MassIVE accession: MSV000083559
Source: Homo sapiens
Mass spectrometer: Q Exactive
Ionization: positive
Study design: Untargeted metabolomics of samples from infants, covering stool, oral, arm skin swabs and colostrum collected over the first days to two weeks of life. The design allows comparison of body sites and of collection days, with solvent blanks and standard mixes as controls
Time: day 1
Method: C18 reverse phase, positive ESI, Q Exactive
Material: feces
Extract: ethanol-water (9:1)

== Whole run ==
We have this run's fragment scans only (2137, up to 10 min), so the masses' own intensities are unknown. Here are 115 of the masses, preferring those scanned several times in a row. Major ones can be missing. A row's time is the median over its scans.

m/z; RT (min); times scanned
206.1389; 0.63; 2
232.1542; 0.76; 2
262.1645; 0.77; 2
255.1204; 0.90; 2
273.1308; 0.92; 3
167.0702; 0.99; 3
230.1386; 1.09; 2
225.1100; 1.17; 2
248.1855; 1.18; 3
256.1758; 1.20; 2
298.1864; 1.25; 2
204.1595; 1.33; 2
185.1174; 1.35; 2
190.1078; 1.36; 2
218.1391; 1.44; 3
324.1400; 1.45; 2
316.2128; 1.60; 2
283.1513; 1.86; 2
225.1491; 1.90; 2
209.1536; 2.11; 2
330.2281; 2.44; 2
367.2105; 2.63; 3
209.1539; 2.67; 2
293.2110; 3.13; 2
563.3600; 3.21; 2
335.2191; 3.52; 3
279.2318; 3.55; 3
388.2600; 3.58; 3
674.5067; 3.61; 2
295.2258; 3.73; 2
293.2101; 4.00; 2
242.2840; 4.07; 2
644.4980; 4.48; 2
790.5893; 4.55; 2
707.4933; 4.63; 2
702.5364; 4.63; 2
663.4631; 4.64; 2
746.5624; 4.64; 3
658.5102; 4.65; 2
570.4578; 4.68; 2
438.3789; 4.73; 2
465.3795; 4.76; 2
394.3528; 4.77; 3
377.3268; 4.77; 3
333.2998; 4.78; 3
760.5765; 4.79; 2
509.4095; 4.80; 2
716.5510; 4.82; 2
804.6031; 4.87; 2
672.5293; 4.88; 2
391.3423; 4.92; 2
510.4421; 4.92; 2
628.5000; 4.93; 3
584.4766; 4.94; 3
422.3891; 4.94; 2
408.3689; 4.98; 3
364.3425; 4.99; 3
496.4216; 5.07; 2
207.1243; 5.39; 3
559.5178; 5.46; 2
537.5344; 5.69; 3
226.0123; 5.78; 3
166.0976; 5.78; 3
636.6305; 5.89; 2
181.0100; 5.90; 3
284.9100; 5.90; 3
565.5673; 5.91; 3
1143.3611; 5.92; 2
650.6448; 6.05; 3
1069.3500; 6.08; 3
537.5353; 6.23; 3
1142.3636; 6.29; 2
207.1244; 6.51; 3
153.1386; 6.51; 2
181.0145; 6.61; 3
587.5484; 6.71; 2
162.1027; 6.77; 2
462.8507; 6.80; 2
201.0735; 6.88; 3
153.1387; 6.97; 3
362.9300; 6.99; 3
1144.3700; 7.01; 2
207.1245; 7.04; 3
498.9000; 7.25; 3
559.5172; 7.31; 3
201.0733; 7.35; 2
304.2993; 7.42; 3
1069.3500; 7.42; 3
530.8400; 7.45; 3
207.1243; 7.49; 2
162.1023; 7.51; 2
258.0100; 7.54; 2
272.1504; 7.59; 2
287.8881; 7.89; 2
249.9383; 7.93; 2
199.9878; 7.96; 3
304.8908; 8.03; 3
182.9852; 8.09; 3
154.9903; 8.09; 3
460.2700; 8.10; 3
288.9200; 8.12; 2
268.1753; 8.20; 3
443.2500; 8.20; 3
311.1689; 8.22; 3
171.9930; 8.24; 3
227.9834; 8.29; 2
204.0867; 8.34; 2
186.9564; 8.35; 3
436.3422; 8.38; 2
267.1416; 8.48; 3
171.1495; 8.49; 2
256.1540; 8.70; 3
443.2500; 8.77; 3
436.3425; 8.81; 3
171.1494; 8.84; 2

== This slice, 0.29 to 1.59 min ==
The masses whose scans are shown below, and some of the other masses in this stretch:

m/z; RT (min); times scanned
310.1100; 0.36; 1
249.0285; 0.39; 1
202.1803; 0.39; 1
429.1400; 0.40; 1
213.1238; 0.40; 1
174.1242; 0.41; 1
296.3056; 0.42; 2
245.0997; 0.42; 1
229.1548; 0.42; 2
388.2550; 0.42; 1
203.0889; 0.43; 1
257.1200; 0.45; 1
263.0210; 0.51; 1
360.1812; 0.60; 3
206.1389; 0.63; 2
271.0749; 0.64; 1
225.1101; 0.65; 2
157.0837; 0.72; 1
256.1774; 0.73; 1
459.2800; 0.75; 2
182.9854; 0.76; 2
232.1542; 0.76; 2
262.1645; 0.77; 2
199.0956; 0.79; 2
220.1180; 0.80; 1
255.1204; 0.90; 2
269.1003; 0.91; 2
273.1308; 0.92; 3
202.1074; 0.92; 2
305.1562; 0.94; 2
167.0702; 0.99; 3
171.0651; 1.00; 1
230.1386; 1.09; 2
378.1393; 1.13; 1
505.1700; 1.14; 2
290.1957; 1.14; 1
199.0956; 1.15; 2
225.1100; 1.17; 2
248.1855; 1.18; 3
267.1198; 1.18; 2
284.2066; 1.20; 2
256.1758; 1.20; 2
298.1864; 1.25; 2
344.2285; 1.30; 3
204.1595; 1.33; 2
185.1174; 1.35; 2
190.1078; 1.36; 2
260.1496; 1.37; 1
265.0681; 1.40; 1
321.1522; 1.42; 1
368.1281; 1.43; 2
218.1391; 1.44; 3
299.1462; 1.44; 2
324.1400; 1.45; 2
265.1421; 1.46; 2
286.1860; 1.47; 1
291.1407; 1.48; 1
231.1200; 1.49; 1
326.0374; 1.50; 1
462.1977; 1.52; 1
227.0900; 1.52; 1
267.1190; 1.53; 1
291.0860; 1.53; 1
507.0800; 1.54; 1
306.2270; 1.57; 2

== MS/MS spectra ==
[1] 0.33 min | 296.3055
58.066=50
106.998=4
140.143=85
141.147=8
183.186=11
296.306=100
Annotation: Tentative composition C18H38N3+. Confidence 0.68.
Peaks:
- 58.066 = C3H8N+
- 140.143 = C9H18N+ (C9H20N2 lost)
- 183.186 = C11H23N2+ (C7H15N lost)
- 296.306 = C18H38N3+ precursor

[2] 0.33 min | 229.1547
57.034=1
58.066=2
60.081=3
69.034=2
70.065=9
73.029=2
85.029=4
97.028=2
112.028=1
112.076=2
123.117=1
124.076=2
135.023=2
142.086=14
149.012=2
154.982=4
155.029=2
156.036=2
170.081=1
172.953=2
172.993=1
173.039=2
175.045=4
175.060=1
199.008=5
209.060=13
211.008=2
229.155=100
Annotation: Tentative composition C11H21N2O3+. Confidence 0.59.
Peaks:
- 57.034 = C3H5O+ (C8H16N2O2 lost)
- 58.066 = C3H8N+ (C8H13NO3 lost)
- 60.081 = C3H10N+ (C8H11NO3 lost)
- 69.034 = C4H5O+ (C7H16N2O2 lost)
- 70.065 = C4H8N+ (C7H13NO3 lost)
- 73.029 = C3H5O2+ (C8H16N2O lost)
- 85.029 = C4H5O2+ (C7H16N2O lost)
- 97.028 = C5H5O2+ (C6H16N2O lost)
- 112.076 = C6H10NO+ (C5H11NO2 lost)
- 123.117 = C9H15+ (C2H6N2O3 lost)
- 124.076 = C7H10NO+ (C4H11NO2 lost)
- 142.086 = C7H12NO2+ (C4H9NO lost)
- 170.081 = C8H12NO3+ (C3H9N lost)
- 229.155 = C11H21N2O3+ precursor

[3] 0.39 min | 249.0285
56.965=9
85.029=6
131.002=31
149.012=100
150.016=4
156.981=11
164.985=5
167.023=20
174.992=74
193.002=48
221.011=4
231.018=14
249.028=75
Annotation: Reads as metal adduct ion. Confidence 0.68.

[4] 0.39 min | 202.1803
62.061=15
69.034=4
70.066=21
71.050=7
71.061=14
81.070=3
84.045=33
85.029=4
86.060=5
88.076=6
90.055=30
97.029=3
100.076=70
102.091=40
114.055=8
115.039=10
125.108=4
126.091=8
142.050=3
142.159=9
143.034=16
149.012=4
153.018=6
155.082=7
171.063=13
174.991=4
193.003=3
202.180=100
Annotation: [M+H]+ of C11H23NO2; a weak lead is 4-Hydroxy-1-(2-hydroxyethyl)-2,2,6,6-tetramethylpiperidine, CC1(C)CC(O)CC(C)(C)N1CCO or something close to it. Confidence 0.53.
Possible structures for C11H23NO2 [M+H]+ (probability):
- 4-Hydroxy-1-(2-hydroxyethyl)-2,2,6,6-tetramethylpiperidine, CC1(C)CC(O)CC(C)(C)N1CCO 0.26
- not listed 0.74
Peaks:
- 62.061 = C2H8NO+ (C9H16O lost)
- 69.034 = C4H5O+
- 70.066 = C4H8N+ (C7H16O2 lost)
- 71.050 = C4H7O+ (C7H17NO lost)
- 81.070 = C6H9+
- 84.045 = C4H6NO+
- 85.029 = C4H5O2+
- 86.060 = C4H8NO+ (C7H16O lost)
- 88.076 = C4H10NO+ (C7H14O lost)
- 90.055 = C3H8NO2+ (C8H16 lost)
- 100.076 = C5H10NO+ (C6H14O lost)
- 102.091 = C5H12NO+ (C6H12O lost)
- 142.159 = C9H20N+ (C2H4O2 lost)
- 202.180 = C11H24NO2+ precursor

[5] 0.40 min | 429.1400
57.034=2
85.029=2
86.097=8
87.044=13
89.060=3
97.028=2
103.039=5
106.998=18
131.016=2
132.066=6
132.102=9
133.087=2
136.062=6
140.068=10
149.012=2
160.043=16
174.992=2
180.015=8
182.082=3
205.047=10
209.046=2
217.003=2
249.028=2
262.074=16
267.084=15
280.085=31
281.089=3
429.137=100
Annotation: Fragments with one fitting formula: 132.066 C5H10NO3+, 103.039 C4H7O3+, 89.060 C4H9O2+, 87.044 C4H7O2+, 86.097 C5H12N+, 85.029 C4H5O2+, 57.034 C3H5O+. Possible markers: 86.097 (leucine or isoleucine immonium). Formula: undetermined. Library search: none.

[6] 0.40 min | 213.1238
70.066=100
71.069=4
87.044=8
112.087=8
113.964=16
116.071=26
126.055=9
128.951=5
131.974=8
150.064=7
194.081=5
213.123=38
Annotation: Likely formula C10H16N2O3 ([M+H]+, ion C10H17N2O3+). Confidence 0.87. Class: Carboxylic acids and derivatives.
Possible structures for C10H16N2O3 [M+H]+ (probability):
- Pro-Pro, O=C(O)C1CCCN1C(=O)C1CCCN1 0.21
- not listed 0.79
Peaks:
- 70.066 = C4H8N+ (C6H9NO3 lost)
- 87.044 = C4H7O2+ (C6H10N2O lost)
- 116.071 = C5H10NO2+ (C5H7NO lost)
- 126.055 = C6H8NO2+ (C4H9NO lost)
- 213.123 = C10H17N2O3+ precursor

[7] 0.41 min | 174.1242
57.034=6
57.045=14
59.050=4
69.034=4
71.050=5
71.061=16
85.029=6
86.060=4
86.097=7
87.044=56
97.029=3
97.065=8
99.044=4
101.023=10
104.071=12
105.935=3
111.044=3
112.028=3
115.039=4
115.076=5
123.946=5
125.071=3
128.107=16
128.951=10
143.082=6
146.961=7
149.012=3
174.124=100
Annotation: Likely formula C7H15N3O2 ([M+H]+, ion C7H16N3O2+). A better scan would help confirm this. Confidence 0.86.
Possible structures for C7H15N3O2 [M+H]+ (probability):
- CN=C(NC)NCCCC(=O)O (in silico) 0.18
- not listed 0.82
Peaks:
- 57.034 = C3H5O+ (C4H11N3O lost)
- 57.045 = C2H5N2+ (C5H11NO2 lost)
- 69.034 = C4H5O+ (C3H11N3O lost)
- 71.050 = C4H7O+ (C3H9N3O lost)
- 71.061 = C3H7N2+ (C4H9NO2 lost)
- 85.029 = C4H5O2+ (C3H11N3 lost)
- 86.060 = C4H8NO+ (C3H8N2O lost)
- 86.097 = C5H12N+ (C2H4N2O2 lost)
- 87.044 = C4H7O2+ (C3H9N3 lost)
- 97.065 = C6H9O+ (CH7N3O lost)
- 99.044 = C5H7O2+ (C2H9N3 lost)
- 104.071 = C4H10NO2+ (C3H6N2 lost)
- 115.076 = C6H11O2+ (CH5N3 lost)
- 125.071 = C6H9N2O+
- 143.082 = C6H11N2O2+ (CH5N lost)
- 174.124 = C7H16N3O2+ precursor

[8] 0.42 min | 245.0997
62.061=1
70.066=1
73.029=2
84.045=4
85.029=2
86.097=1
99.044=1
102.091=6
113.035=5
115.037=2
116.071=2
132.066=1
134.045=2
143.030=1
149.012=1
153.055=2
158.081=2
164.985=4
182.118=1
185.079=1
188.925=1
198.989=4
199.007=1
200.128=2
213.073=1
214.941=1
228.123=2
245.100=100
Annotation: Neutral losses: CH4O to 213.073, C2H4O2 to 185.079. Fragments with one fitting formula: 116.071 C5H10NO2+, 86.097 C5H12N+, 84.045 C4H6NO+, 73.029 C3H5O2+, 70.066 C4H8N+, 62.061 C2H8NO+. Possible markers: 86.097 (leucine or isoleucine immonium), 84.045 (glutamate or glutamine fragment), 70.066 (proline immonium). Formula: undetermined. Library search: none.

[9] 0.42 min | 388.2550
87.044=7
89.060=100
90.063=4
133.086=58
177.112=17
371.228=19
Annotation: [M+NH4]+ of C16H34O9, probably Octaethylene glycol, OCCOCCOCCOCCOCCOCCOCCOCCO. Confidence 0.90. Class: Organooxygen compounds.
Possible structures for C16H34O9 [M+NH4]+ (probability):
- Octaethylene glycol, OCCOCCOCCOCCOCCOCCOCCOCCO 0.90
- not listed 0.10
Peaks:
- 87.044 = C4H7O2+
- 89.060 = C4H9O2+
- 133.086 = C6H13O3+
- 177.112 = C8H17O4+
- 371.228 = C16H35O9+ (NH3 lost)

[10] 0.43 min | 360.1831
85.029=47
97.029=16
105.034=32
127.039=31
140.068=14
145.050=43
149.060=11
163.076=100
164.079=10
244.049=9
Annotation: [M+NH4]+ of C20H22O5; a weak lead is Di(propylene glycol) dibenzoate, CC(COCC(C)OC(=O)c1ccccc1)OC(=O)c1ccccc1 or something close to it. Confidence 0.58. Class: Benzene and substituted derivatives. A better scan would help confirm this.
Possible structures for C20H22O5 [M+NH4]+ (probability):
- Di(propylene glycol) dibenzoate, CC(COCC(C)OC(=O)c1ccccc1)OC(=O)c1ccccc1 0.26
- 2-(2-benzoyloxypropoxy)propyl benzoate, CC(COC(=O)c1ccccc1)OCC(C)OC(=O)c1ccccc1 0.13
- 2-(1-benzoyloxypropan-2-yloxy)propyl benzoate, CC(COC(=O)c1ccccc1)OC(C)COC(=O)c1ccccc1 0.07
- 3-(3-benzoyloxypropoxy)propyl benzoate, O=C(OCCCOCCCOC(=O)c1ccccc1)c1ccccc1 0.04
- not listed 0.50
Peaks:
- 85.029 = C4H5O2+
- 97.029 = C5H5O2+
- 105.034 = C7H5O+
- 127.039 = C6H7O3+
- 145.050 = C6H9O4+
- 149.060 = C9H9O2+
- 163.076 = C10H11O2+ (C10H15NO3 lost)

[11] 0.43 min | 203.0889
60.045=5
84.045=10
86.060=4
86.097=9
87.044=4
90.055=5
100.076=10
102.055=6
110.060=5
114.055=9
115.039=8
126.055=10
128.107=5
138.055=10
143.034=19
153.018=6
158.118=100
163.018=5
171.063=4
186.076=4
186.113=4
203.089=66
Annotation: The ion is C7H16NaO5+. A better scan would help confirm this. Much of the strong signal is not assigned to this ion.

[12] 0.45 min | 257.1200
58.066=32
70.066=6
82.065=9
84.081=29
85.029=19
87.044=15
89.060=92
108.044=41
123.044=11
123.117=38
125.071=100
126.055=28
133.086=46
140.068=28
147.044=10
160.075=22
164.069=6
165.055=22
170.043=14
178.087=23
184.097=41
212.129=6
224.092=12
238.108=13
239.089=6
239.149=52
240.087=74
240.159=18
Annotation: Fragments with one fitting formula: 123.117 C9H15+, 89.060 C4H9O2+, 87.044 C4H7O2+, 85.029 C4H5O2+. Possible markers: 89.060 (polyethylene glycol unit). Formula: undetermined. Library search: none.

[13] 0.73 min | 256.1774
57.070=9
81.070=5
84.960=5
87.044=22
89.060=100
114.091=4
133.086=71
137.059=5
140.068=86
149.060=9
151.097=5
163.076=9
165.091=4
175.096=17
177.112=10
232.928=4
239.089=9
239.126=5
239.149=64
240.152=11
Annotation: [M+NH4]+ of C10H22O6; best candidate, uncertain: pentaethylene glycol, OCCOCCOCCOCCOCCO. Confidence 0.56.
Possible structures for C10H22O6 [M+NH4]+ (probability):
- pentaethylene glycol, OCCOCCOCCOCCOCCO 0.56
- not listed 0.44
Peaks:
- 57.070 = C4H9+
- 81.070 = C6H9+
- 87.044 = C4H7O2+
- 89.060 = C4H9O2+
- 133.086 = C6H13O3+
- 137.059 = C8H9O2+
- 151.097 = C6H15O4+ (C4H11NO2 lost)
- 175.096 = C8H15O4+
- 177.112 = C8H17O4+
- 239.149 = C10H23O6+ (NH3 lost)

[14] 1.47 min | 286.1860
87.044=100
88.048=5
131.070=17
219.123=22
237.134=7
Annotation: Likely formula C11H24O7 ([M+NH4]+, ion C11H28NO7+). Confidence 0.71.
Possible structures for C11H24O7 [M+NH4]+ (probability):
- COC(O)COCCOCCOCCOCCO 0.15
- not listed 0.85
Peaks:
- 87.044 = C4H7O2+
- 131.070 = C6H11O3+
- 219.123 = C10H19O5+
- 237.134 = C10H21O6+

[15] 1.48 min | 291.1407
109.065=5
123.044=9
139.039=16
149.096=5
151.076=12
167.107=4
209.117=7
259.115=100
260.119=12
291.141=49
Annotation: Appears at about the same time as scan 14, and the two masses fit one molecule, C11H24O7, as [M+NH4]+ there and [M+Na]+ here. That would make the ion C11H24NaO7+.
Peaks:
- 109.065 = C7H9O+
- 123.044 = C7H7O2+
- 139.039 = C7H7O3+
- 149.096 = C10H13O+
- 151.076 = C9H11O2+
- 167.107 = C10H15O2+
- 259.115 = C10H20NaO6+ (CH4O lost)
- 291.141 = C11H24NaO7+ precursor

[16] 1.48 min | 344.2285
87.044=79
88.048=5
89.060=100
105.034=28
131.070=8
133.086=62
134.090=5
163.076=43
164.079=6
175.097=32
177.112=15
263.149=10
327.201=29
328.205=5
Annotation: [M+NH4]+ of C14H30O8, probably heptaethylene glycol, OCCOCCOCCOCCOCCOCCOCCO. Confidence 0.85. Class: Organooxygen compounds.
Possible structures for C14H30O8 [M+NH4]+ (probability):
- heptaethylene glycol, OCCOCCOCCOCCOCCOCCOCCO 0.85
- not listed 0.15
Peaks:
- 87.044 = C4H7O2+
- 89.060 = C4H9O2+
- 105.034 = C7H5O+
- 131.070 = C6H11O3+
- 133.086 = C6H13O3+
- 163.076 = C10H11O2+
- 175.097 = C8H15O4+
- 177.112 = C8H17O4+
- 263.149 = C12H23O6+
- 327.201 = C14H31O8+ (NH3 lost)

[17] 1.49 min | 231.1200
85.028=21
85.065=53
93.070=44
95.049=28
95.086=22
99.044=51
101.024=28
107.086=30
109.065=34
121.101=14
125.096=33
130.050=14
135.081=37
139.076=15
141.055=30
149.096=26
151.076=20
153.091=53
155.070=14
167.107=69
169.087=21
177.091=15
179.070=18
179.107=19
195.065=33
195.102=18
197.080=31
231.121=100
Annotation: The ion is C9H20NaO5+. This ion alone may not settle the call. Confidence 0.94.
Peaks:
- 85.028 = C4H5O2+
- 85.065 = C5H9O+
- 93.070 = C7H9+
- 95.049 = C6H7O+
- 95.086 = C7H11+
- 99.044 = C5H7O2+
- 101.024 = C4H5O3+
- 107.086 = C8H11+
- 109.065 = C7H9O+
- 121.101 = C9H13+
- 125.096 = C8H13O+
- 135.081 = C9H11O+
- 139.076 = C8H11O2+
- 153.091 = C9H13O2+
- 231.121 = C9H20NaO5+ precursor

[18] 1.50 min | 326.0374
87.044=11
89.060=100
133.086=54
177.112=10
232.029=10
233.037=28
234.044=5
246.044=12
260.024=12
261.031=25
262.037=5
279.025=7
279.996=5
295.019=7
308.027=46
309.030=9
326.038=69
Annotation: The ion is C11H12N5O3S2+.

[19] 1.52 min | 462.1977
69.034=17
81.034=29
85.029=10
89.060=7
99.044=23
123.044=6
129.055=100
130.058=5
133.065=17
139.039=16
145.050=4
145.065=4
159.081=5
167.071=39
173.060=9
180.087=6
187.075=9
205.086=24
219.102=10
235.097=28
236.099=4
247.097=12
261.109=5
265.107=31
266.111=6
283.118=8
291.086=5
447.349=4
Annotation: Likely formula C20H28O11 ([M+NH4]+, ion C20H32NO11+). Confidence 0.81.
Peaks:
- 69.034 = C4H5O+
- 81.034 = C5H5O+
- 85.029 = C4H5O2+
- 89.060 = C4H9O2+
- 99.044 = C5H7O2+
- 123.044 = C7H7O2+
- 129.055 = C6H9O3+
- 133.065 = C9H9O+
- 139.039 = C7H7O3+
- 145.050 = C6H9O4+
- 145.065 = C10H9O+
- 159.081 = C11H11O+
- 167.071 = C9H11O3+
- 173.060 = C11H9O2+
- 180.087 = C6H14NO5+
- 187.075 = C12H11O2+
- 205.086 = C12H13O3+
- 219.102 = C13H15O3+
- 235.097 = C13H15O4+
- 247.097 = C14H15O4+
- 265.107 = C14H17O5+ (C6H15NO6 lost)
- 283.118 = C14H19O6+ (C6H13NO5 lost)

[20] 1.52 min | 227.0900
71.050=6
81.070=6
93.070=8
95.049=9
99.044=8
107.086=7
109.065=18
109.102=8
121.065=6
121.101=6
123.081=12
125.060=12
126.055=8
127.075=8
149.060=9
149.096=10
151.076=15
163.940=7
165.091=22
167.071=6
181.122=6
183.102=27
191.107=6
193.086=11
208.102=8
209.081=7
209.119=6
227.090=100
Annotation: Likely formula C11H14O5 ([M+H]+, ion C11H15O5+). A better scan would help confirm this. Confidence 0.71.
Peaks:
- 71.050 = C4H7O+ (C7H8O4 lost)
- 81.070 = C6H9+ (C5H6O5 lost)
- 93.070 = C7H9+ (C4H6O5 lost)
- 95.049 = C6H7O+ (C5H8O4 lost)
- 99.044 = C5H7O2+ (C6H8O3 lost)
- 107.086 = C8H11+ (C3H4O5 lost)
- 109.065 = C7H9O+ (C4H6O4 lost)
- 109.102 = C8H13+ (C3H2O5 lost)
- 121.065 = C8H9O+ (C3H6O4 lost)
- 121.101 = C9H13+ (C2H2O5 lost)
- 123.081 = C8H11O+ (C3H4O4 lost)
- 125.060 = C7H9O2+ (C4H6O3 lost)
- 127.075 = C7H11O2+ (C4H4O3 lost)
- 149.060 = C9H9O2+ (C2H6O3 lost)
- 149.096 = C10H13O+ (CH2O4 lost)
- 151.076 = C9H11O2+ (C2H4O3 lost)
- 165.091 = C10H13O2+ (CH2O3 lost)
- 167.071 = C9H11O3+ (C2H4O2 lost)
- 183.102 = C10H15O3+ (CO2 lost)
- 209.081 = C11H13O4+ (H2O lost)
- 227.090 = C11H15O5+ precursor

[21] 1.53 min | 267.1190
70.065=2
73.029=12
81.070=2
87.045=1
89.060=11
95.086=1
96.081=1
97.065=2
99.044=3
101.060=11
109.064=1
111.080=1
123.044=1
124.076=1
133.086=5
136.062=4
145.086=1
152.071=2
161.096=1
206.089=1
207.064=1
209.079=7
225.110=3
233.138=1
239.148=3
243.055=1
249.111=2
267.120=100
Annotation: Fragments with one fitting formula: 145.086 C7H13O3+, 95.086 C7H11+, 89.060 C4H9O2+, 87.045 C4H7O2+, 81.070 C6H9+, 73.029 C3H5O2+, 70.065 C4H8N+. Possible markers: 89.060 (polyethylene glycol unit). Tentative formulas, best first: C9H19N2O7+ 0.17. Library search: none.

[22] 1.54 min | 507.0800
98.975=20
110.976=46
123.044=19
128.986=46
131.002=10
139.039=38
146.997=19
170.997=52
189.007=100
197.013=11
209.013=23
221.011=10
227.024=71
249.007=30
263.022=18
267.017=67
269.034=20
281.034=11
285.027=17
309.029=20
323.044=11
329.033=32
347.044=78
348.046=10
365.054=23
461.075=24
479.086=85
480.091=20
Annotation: Reads as metal adduct ion. Confidence 0.75.

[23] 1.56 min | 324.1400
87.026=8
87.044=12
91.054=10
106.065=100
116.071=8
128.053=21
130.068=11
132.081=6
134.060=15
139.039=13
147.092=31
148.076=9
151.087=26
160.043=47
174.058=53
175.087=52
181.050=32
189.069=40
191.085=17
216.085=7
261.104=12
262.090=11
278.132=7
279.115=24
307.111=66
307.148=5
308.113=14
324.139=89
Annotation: [M+H]+ of C15H21N3O3S, probably CC1(C)SC(CNC(=O)C(N)c2ccccc2)NC1C(=O)O. Confidence 0.70. Class: Carboxylic acids and derivatives.
Possible structures for C15H21N3O3S [M+H]+ (probability):
- CC1(C)SC(CNC(=O)C(N)c2ccccc2)NC1C(=O)O 0.70
- not listed 0.30
Peaks:
- 87.026 = C4H7S+
- 87.044 = C4H7O2+
- 91.054 = C7H7+ benzyl/tropylium
- 106.065 = C7H8N+
- 116.071 = C5H10NO2+
- 128.053 = C6H10NS+ (C9H12N2O3 lost)
- 130.068 = C6H12NS+ (C9H10N2O3 lost)
- 132.081 = C9H10N+ (C6H12N2O3S lost)
- 134.060 = C8H8NO+ (C7H14N2O2S lost)
- 139.039 = C7H7O3+ (C8H15N3S lost)
- 147.092 = C9H11N2+ (C6H11NO3S lost)
- 148.076 = C9H10NO+ (C6H12N2O2S lost)
- 151.087 = C8H11N2O+ (C7H11NO2S lost)
- 160.043 = C6H10NO2S+ (C9H12N2O lost)
- 174.058 = C7H12NO2S+ (C8H10N2O lost)
- 175.087 = C10H11N2O+ (C5H11NO2S lost)
- 189.069 = C7H13N2O2S+ (C8H9NO lost)
- 191.085 = C7H15N2O2S+ (C8H7NO lost)
- 216.085 = C13H14NS+ (C2H8N2O3 lost)
- 261.104 = C14H17N2OS+ (CH5NO2 lost)
- 262.090 = C14H16NO2S+ (CH6N2O lost)
- 278.132 = C14H20N3OS+ (CH2O2 lost)
- 279.115 = C14H19N2O2S+ (CH3NO lost)
- 307.111 = C15H19N2O3S+ (NH3 lost)
- 324.139 = C15H22N3O3S+ precursor

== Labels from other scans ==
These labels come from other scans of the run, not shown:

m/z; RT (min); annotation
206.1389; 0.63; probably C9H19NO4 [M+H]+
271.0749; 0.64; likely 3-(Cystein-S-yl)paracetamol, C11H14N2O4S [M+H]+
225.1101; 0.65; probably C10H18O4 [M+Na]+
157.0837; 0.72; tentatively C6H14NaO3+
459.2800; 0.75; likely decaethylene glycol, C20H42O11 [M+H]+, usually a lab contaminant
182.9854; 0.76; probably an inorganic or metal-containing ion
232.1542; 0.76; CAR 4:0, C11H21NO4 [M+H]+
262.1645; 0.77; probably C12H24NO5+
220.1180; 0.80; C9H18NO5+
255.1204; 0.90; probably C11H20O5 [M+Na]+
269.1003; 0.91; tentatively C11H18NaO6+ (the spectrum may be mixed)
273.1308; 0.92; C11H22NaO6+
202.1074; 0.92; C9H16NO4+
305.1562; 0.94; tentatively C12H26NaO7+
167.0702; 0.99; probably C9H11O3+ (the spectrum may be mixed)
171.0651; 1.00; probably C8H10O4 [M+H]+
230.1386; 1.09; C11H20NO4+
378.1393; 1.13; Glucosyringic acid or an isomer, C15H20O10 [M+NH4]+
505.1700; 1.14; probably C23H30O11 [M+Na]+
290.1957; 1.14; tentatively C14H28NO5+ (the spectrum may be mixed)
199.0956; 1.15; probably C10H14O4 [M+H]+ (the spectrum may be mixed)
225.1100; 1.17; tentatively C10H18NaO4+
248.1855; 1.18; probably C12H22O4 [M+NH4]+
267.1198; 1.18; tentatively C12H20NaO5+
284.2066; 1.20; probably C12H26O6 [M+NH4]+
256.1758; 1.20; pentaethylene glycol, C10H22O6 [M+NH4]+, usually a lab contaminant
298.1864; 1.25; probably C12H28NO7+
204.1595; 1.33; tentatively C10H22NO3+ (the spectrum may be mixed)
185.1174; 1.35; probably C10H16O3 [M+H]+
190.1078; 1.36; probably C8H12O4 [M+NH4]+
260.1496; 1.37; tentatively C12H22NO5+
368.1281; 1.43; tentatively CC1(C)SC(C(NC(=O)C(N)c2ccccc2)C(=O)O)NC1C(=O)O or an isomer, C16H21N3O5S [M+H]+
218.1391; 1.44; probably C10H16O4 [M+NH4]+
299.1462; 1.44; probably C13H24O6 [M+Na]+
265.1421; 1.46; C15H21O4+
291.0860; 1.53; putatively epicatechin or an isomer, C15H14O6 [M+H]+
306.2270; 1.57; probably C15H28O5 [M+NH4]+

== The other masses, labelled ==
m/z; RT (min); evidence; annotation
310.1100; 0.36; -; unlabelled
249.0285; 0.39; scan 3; probably a metal adduct ion
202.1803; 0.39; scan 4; tentatively 4-Hydroxy-1-(2-hydroxyethyl)-2,2,6,6-tetramethylpiperidine or an isomer, C11H23NO2 [M+H]+, usually a lab contaminant
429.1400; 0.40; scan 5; unlabelled
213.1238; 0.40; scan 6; probably C10H16N2O3 [M+H]+
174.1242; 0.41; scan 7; probably C7H15N3O2 [M+H]+
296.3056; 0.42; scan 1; tentatively C18H38N3+
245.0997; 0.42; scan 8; unlabelled
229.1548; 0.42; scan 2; tentatively C11H21N2O3+
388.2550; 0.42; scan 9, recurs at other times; likely Octaethylene glycol, C16H34O9 [M+NH4]+, usually a lab contaminant (perhaps background, or a peak's tail)
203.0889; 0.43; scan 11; probably C7H16NaO5+ (the spectrum may be mixed)
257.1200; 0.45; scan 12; unlabelled
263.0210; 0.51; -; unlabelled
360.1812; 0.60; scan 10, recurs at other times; tentatively Di(propylene glycol) dibenzoate or an isomer, C20H22O5 [M+NH4]+, usually a lab contaminant (perhaps background, or a peak's tail)
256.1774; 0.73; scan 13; tentatively pentaethylene glycol, C10H22O6 [M+NH4]+, usually a lab contaminant
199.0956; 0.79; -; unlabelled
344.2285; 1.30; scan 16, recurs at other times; likely heptaethylene glycol, C14H30O8 [M+NH4]+, usually a lab contaminant (perhaps background, or a peak's tail)
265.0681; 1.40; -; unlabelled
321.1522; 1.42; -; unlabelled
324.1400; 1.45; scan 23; likely CC1(C)SC(CNC(=O)C(N)c2ccccc2)NC1C(=O)O, C15H21N3O3S [M+H]+
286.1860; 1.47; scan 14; probably C11H24O7 [M+NH4]+
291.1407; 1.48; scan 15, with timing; probably [M+Na]+ of the molecule that gives 286.1860 (C11H24O7)
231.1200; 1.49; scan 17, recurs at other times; probably C9H20NaO5+ (perhaps background, or a peak's tail)
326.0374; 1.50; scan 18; probably C11H12N5O3S2+
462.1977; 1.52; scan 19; probably C20H28O11 [M+NH4]+
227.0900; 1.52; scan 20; probably C11H14O5 [M+H]+
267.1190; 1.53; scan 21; unlabelled
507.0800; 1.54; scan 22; probably a metal adduct ion

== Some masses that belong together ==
- At 1.47 min, 2 masses probably come from one molecule, C11H24O7: 286.1860 [M+NH4]+ and 291.1407 [M+Na]+.